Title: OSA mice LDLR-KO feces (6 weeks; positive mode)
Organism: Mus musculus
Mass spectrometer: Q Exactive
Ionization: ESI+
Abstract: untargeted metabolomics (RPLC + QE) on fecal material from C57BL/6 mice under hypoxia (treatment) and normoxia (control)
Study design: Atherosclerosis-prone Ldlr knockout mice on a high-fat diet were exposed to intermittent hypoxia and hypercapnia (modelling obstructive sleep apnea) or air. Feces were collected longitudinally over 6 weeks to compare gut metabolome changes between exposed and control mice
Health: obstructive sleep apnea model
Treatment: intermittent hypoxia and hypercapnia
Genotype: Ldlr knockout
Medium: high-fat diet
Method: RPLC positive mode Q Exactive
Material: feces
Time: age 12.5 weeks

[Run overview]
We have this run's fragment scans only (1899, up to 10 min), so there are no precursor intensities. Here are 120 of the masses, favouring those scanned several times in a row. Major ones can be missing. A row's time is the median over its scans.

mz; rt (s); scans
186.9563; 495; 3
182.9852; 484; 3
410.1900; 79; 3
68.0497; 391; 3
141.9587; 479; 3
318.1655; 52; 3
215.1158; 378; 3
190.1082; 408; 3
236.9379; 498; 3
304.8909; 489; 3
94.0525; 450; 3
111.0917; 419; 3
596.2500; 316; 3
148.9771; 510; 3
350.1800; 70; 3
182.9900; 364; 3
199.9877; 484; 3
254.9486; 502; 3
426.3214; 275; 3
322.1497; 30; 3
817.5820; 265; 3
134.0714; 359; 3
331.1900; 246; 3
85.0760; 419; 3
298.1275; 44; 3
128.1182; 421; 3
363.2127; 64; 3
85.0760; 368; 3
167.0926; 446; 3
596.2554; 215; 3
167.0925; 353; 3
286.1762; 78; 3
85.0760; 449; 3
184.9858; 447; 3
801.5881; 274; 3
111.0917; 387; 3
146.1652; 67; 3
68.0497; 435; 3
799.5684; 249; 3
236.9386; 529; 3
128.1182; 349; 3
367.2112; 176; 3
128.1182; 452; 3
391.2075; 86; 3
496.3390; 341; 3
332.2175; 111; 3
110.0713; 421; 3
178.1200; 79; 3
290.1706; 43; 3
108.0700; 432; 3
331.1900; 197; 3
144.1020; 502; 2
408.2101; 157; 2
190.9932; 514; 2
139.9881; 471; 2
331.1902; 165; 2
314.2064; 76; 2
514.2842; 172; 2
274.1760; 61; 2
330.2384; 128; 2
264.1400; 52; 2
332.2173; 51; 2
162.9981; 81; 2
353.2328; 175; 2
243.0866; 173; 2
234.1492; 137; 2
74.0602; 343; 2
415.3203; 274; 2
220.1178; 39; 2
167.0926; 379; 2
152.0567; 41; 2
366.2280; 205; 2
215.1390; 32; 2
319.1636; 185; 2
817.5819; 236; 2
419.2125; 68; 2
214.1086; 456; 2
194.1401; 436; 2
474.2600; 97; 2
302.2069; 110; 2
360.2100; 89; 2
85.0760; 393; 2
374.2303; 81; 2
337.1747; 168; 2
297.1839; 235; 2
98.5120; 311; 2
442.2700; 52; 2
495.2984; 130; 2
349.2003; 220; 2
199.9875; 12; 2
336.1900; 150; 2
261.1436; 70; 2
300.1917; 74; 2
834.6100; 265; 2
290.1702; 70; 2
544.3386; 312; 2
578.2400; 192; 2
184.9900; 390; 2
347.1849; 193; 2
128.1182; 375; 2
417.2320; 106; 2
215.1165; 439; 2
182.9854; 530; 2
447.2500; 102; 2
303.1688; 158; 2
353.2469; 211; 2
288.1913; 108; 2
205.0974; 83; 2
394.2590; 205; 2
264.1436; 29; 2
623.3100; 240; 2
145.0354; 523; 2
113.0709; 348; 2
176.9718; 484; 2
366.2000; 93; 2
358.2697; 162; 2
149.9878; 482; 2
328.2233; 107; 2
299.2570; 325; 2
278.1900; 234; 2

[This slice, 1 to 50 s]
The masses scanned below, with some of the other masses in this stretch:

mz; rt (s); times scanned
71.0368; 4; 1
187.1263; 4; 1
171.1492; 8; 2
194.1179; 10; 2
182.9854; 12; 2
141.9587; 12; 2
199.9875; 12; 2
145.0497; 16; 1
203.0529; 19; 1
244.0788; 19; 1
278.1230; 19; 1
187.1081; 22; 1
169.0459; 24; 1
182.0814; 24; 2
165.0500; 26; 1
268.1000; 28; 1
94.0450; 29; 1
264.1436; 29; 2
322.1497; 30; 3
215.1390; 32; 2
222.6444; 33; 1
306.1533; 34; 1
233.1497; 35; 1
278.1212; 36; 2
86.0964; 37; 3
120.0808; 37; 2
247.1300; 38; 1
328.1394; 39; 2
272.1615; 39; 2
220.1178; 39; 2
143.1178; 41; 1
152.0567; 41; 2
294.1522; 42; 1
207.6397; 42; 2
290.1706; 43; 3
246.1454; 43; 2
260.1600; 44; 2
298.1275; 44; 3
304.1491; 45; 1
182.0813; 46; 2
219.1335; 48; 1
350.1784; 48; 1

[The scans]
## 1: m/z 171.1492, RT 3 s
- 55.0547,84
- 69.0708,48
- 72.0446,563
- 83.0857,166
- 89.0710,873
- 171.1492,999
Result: C9H19N2O+; most likely C9H18N2O as [M+H]+. No structure assigned.
Candidates for C9H18N2O [M+H]+, with the chance of each: 0.14 3-Cyclohexyl-1,1-dimethylurea, CN(C)C(=O)NC1CCCCC1; 0.86 not listed
Peak formulas, by exact mass: 55.0547 C4H7+; 69.0708 C5H9+; 72.0446 C3H6NO+; 83.0857 C6H11+; 89.0710 C3H9N2O+; 171.1492 C9H19N2O+ (precursor)

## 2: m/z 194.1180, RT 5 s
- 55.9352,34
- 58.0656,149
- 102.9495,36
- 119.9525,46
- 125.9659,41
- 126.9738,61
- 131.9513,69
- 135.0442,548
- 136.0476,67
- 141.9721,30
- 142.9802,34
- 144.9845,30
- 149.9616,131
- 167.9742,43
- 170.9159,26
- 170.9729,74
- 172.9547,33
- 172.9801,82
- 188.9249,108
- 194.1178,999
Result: C11H16NO2+; most likely C11H15NO2 as [M+H]+. No structure assigned.
Peak formulas, by exact mass: 58.0656 C3H8N+; 135.0442 C8H7O2+; 194.1178 C11H16NO2+ (precursor)

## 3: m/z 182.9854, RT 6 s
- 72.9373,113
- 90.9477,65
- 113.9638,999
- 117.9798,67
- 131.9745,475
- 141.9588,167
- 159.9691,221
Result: Likely inorganic or metal-containing ion.

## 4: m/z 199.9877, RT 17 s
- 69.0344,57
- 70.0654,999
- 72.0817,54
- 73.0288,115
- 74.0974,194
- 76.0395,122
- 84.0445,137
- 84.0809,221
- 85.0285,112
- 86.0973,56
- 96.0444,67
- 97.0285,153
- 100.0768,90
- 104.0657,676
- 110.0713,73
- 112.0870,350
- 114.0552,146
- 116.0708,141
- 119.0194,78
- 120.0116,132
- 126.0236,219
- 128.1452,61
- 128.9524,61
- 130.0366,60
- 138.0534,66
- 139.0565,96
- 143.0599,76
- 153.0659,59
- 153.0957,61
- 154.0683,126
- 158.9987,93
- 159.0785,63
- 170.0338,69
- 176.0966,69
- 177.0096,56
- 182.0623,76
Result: Low-mass fragments fit 76.0395 C2H6NO2+. Formula: undetermined. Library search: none.

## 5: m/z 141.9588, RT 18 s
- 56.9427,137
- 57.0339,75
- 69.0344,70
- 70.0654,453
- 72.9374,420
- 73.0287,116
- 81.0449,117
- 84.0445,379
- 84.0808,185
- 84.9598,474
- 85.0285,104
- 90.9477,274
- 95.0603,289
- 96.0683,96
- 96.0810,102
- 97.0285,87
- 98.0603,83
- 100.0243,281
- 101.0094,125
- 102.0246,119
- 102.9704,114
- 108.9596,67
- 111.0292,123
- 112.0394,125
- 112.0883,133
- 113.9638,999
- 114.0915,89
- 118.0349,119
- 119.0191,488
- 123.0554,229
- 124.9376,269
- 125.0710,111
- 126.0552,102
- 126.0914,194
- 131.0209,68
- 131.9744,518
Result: Reads as iron adduct ion (FeC3H4NO2+). This scan alone may not settle the call.

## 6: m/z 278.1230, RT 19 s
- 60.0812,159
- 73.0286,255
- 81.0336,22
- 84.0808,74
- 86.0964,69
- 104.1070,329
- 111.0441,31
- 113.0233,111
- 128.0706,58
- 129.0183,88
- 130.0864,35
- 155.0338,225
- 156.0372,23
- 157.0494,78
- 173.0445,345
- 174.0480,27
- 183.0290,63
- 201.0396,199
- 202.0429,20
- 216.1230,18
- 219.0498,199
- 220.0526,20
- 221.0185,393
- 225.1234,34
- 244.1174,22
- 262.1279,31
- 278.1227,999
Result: Tentative composition C11H20NO7+.
Peak formulas, by exact mass: 60.0812 C3H10N+; 73.0286 C3H5O2+; 81.0336 C5H5O+; 84.0808 C5H10N+; 86.0964 C5H12N+; 104.1070 C5H14NO+; 111.0441 C6H7O2+; 113.0233 C5H5O3+; 128.0706 C6H10NO2+; 129.0183 C5H5O4+; 130.0864 C6H12NO2+; 157.0494 C7H9O4+; 173.0445 C7H9O5+; 183.0290 C8H7O5+; 201.0396 C8H9O6+; 216.1230 C10H18NO4+; 219.0498 C8H11O7+; 278.1227 C11H20NO7+ (precursor)

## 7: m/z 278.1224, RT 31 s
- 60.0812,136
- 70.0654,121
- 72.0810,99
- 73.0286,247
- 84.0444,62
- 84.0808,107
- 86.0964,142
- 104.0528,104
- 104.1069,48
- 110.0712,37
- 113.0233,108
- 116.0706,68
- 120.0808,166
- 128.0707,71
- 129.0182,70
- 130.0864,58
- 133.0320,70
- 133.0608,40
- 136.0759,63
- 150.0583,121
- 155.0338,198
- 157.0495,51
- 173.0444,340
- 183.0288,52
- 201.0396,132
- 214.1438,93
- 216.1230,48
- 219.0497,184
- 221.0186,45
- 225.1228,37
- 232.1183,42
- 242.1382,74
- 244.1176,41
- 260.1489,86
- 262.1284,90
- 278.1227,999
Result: Tentative composition C11H20NO7+.
Peak formulas, by exact mass: 60.0812 C3H10N+; 70.0654 C4H8N+; 72.0810 C4H10N+; 73.0286 C3H5O2+; 84.0444 C4H6NO+; 84.0808 C5H10N+; 86.0964 C5H12N+; 104.1069 C5H14NO+; 113.0233 C5H5O3+; 116.0706 C5H10NO2+; 120.0808 C8H10N+; 128.0707 C6H10NO2+; 129.0182 C5H5O4+; 130.0864 C6H12NO2+; 136.0759 C8H10NO+; 157.0495 C7H9O4+; 173.0444 C7H9O5+; 183.0288 C8H7O5+; 201.0396 C8H9O6+; 216.1230 C10H18NO4+; 219.0497 C8H11O7+; 232.1183 C10H18NO5+; 278.1227 C11H20NO7+ (precursor)

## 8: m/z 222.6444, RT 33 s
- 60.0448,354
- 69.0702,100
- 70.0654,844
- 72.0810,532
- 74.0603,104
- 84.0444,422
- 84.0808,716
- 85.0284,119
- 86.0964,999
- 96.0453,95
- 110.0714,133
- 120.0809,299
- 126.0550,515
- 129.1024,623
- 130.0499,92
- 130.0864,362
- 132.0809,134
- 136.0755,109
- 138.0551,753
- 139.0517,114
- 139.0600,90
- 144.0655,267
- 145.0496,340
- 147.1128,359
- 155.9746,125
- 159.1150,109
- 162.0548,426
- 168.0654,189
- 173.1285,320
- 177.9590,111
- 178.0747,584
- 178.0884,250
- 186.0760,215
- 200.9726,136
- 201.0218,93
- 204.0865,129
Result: Formula: undetermined. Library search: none.

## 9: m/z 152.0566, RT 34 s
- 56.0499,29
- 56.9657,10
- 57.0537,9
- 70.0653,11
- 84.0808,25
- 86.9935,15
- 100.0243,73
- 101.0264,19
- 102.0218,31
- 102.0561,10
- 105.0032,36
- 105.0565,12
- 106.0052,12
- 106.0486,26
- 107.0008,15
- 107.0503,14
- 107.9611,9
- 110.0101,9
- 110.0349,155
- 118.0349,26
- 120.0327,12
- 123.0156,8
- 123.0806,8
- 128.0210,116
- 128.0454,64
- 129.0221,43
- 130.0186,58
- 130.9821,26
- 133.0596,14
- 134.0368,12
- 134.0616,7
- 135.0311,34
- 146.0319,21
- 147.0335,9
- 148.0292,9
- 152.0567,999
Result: The ion is C5H6N5O+.

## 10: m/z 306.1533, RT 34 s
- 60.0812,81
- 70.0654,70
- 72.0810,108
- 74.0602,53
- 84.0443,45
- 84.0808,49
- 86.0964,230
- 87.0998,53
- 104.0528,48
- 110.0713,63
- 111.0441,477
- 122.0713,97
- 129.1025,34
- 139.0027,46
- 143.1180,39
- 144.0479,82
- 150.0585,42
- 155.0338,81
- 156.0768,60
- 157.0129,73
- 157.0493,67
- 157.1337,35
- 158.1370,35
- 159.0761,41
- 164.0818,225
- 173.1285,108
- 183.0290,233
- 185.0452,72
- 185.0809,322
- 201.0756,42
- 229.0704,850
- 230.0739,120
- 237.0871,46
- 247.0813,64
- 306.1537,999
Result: Tentative composition C13H24NO7+. This scan alone may not settle the call.
Peak formulas, by exact mass: 60.0812 C3H10N+; 70.0654 C4H8N+; 72.0810 C4H10N+; 74.0602 C3H8NO+; 84.0443 C4H6NO+; 84.0808 C5H10N+; 86.0964 C5H12N+; 111.0441 C6H7O2+; 155.0338 C7H7O4+; 157.0129 C6H5O5+; 157.0493 C7H9O4+; 185.0809 C9H13O4+; 201.0756 C9H13O5+; 229.0704 C10H13O6+; 247.0813 C10H15O7+; 306.1537 C13H24NO7+ (precursor)

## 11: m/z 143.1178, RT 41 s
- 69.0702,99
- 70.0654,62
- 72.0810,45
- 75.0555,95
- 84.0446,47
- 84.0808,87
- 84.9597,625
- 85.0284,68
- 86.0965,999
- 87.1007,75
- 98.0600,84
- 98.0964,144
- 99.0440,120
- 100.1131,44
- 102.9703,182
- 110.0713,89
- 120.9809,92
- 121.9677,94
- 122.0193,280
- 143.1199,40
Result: Tentative composition C7H15N2O+. Much of the strong signal is not assigned to this ion.

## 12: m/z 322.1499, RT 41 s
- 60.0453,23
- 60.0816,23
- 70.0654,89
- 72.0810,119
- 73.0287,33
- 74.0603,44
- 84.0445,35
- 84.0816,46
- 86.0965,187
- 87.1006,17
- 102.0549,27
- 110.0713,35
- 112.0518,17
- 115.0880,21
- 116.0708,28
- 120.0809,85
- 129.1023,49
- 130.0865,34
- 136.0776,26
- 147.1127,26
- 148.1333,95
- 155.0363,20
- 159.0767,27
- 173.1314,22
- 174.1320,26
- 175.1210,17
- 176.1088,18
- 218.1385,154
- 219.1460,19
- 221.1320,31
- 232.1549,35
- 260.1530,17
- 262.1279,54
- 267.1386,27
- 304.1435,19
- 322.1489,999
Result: C13H24NO8+; most likely C13H24NO8 as [M]+. No structure assigned.
Candidates for C13H24NO8 [M]+, with the chance of each: 0.15 C[N+](C)(C)CCOCCOC(=O)CC(O)(CC(=O)O)C(=O)O (in silico); 0.85 not listed
Peak formulas, by exact mass: 60.0453 C2H6NO+; 60.0816 C3H10N+; 70.0654 C4H8N+; 72.0810 C4H10N+; 73.0287 C3H5O2+; 74.0603 C3H8NO+; 84.0445 C4H6NO+; 84.0816 C5H10N+; 86.0965 C5H12N+; 102.0549 C4H8NO2+; 116.0708 C5H10NO2+; 120.0809 C8H10N+; 130.0865 C6H12NO2+; 148.1333 C7H18NO2+; 218.1385 C10H20NO4+; 232.1549 C11H22NO4+; 262.1279 C11H20NO6+; 322.1489 C13H24NO8+ (precursor)

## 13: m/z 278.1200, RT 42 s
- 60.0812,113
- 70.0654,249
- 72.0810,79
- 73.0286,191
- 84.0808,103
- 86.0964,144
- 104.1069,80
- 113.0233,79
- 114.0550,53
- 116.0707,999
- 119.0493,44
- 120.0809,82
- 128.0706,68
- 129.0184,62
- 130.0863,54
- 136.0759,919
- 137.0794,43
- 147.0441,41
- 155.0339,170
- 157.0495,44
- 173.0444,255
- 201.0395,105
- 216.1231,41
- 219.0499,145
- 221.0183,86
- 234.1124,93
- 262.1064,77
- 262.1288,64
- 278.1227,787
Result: Low-mass fragments fit 120.0809 C8H10N+, 116.0707 C5H10NO2+, 114.0550 C5H8NO2+, 104.1069 C5H14NO+, 86.0964 C5H12N+, 84.0808 C5H10N+, 73.0286 C3H5O2+, 72.0810 C4H10N+, 70.0654 C4H8N+, 60.0812 C3H10N+. Formula: undetermined. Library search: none.

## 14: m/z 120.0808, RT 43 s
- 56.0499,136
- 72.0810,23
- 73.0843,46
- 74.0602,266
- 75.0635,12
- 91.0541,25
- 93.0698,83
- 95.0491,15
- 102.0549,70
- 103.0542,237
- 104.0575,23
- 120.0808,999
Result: The ion is C8H10N+. Possibly formed in the source.
Peak formulas, by exact mass: 56.0499 C3H6N+; 91.0541 C7H7+; 93.0698 C7H9+; 103.0542 C8H7+; 120.0808 C8H10N+ (precursor)

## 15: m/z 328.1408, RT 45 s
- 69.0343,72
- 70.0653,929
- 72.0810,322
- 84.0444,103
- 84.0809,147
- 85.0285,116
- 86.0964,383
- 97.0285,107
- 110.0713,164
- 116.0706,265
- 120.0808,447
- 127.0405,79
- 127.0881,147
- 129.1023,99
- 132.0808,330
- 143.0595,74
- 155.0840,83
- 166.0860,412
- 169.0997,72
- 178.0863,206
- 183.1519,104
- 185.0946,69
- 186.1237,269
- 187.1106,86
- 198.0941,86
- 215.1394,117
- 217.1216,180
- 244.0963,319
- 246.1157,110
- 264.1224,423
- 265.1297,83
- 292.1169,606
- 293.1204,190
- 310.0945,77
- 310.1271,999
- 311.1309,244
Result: Tentative composition C15H22NO7+.
Peak formulas, by exact mass: 69.0343 C4H5O+; 70.0653 C4H8N+; 72.0810 C4H10N+; 84.0444 C4H6NO+; 84.0809 C5H10N+; 85.0285 C4H5O2+; 86.0964 C5H12N+; 97.0285 C5H5O2+; 116.0706 C5H10NO2+; 120.0808 C8H10N+; 132.0808 C9H10N+; 166.0860 C9H12NO2+; 178.0863 C10H12NO2+; 187.1106 C13H15O+; 217.1216 C14H17O2+; 244.0963 C14H14NO3+; 264.1224 C14H18NO4+; 292.1169 C15H18NO5+; 310.1271 C15H20NO6+

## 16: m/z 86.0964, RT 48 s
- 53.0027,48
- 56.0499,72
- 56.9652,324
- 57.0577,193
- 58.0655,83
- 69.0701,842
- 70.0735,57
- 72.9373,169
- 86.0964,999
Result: C5H12N+; most likely C5H11N as [M+H]+. No structure assigned. This scan alone may not settle the call.
Candidates for C5H11N [M+H]+, with the chance of each: 0.14 Piperidine, C1CCNCC1; 0.06 pentan-2-imine, CCCC(C)=N; 0.80 not listed
Peak formulas, by exact mass: 56.0499 C3H6N+; 58.0655 C3H8N+; 69.0701 C5H9+; 86.0964 C5H12N+ (precursor)

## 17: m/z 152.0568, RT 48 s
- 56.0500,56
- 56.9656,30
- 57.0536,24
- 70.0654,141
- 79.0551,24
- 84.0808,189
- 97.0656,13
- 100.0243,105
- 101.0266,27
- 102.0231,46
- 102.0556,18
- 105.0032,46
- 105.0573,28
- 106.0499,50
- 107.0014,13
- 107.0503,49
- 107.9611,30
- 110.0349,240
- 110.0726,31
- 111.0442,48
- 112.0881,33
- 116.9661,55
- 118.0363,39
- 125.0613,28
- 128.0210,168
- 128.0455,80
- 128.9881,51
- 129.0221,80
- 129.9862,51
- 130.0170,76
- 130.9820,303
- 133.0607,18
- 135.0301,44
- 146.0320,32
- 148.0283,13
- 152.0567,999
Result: The ion is C5H6N5O+.

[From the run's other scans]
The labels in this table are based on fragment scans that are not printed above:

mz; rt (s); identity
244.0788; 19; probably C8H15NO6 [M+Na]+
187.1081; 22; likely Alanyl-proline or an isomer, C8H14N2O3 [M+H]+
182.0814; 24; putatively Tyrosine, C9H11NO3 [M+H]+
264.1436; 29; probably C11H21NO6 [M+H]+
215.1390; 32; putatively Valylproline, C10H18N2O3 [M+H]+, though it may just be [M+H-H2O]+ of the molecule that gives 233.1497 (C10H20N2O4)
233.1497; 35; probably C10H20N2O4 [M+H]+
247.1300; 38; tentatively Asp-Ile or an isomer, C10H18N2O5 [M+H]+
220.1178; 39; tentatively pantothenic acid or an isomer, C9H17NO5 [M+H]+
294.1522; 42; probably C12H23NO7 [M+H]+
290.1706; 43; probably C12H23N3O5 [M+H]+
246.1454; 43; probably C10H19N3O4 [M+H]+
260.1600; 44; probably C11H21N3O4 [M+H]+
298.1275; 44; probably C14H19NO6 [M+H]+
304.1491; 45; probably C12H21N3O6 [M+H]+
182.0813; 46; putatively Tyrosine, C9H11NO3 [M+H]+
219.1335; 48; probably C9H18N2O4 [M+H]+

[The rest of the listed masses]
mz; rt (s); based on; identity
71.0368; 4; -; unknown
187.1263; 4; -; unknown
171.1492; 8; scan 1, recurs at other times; probably C9H18N2O [M+H]+ (perhaps background, or a peak's tail)
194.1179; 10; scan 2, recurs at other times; probably C11H15NO2 [M+H]+ (perhaps background, or a peak's tail)
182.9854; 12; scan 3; probably an inorganic or metal-containing ion
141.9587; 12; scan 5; probably an iron adduct ion
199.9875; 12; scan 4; unknown
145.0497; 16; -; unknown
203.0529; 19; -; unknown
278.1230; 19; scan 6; tentatively C11H20NO7+
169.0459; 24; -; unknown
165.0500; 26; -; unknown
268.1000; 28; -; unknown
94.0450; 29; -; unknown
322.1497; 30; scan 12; probably C13H24NO8 [M]+
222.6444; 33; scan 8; unknown
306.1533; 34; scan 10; tentatively C13H24NO7+
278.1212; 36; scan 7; tentatively C11H20NO7+
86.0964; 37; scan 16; probably C5H11N [M+H]+
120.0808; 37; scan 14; C8H10N+
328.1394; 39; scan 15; tentatively C15H22NO7+
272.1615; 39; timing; probably [M+H-H2O]+ of the molecule that gives 290.1706 (C12H23N3O5)
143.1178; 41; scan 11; tentatively C7H15N2O+ (the spectrum may be mixed)
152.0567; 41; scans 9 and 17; probably C5H6N5O+
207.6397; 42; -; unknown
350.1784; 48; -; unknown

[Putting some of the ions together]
- At 43 s, 2 masses probably come from one molecule, C12H23N3O5: 290.1706 [M+H]+ and 272.1615 [M+H-H2O]+.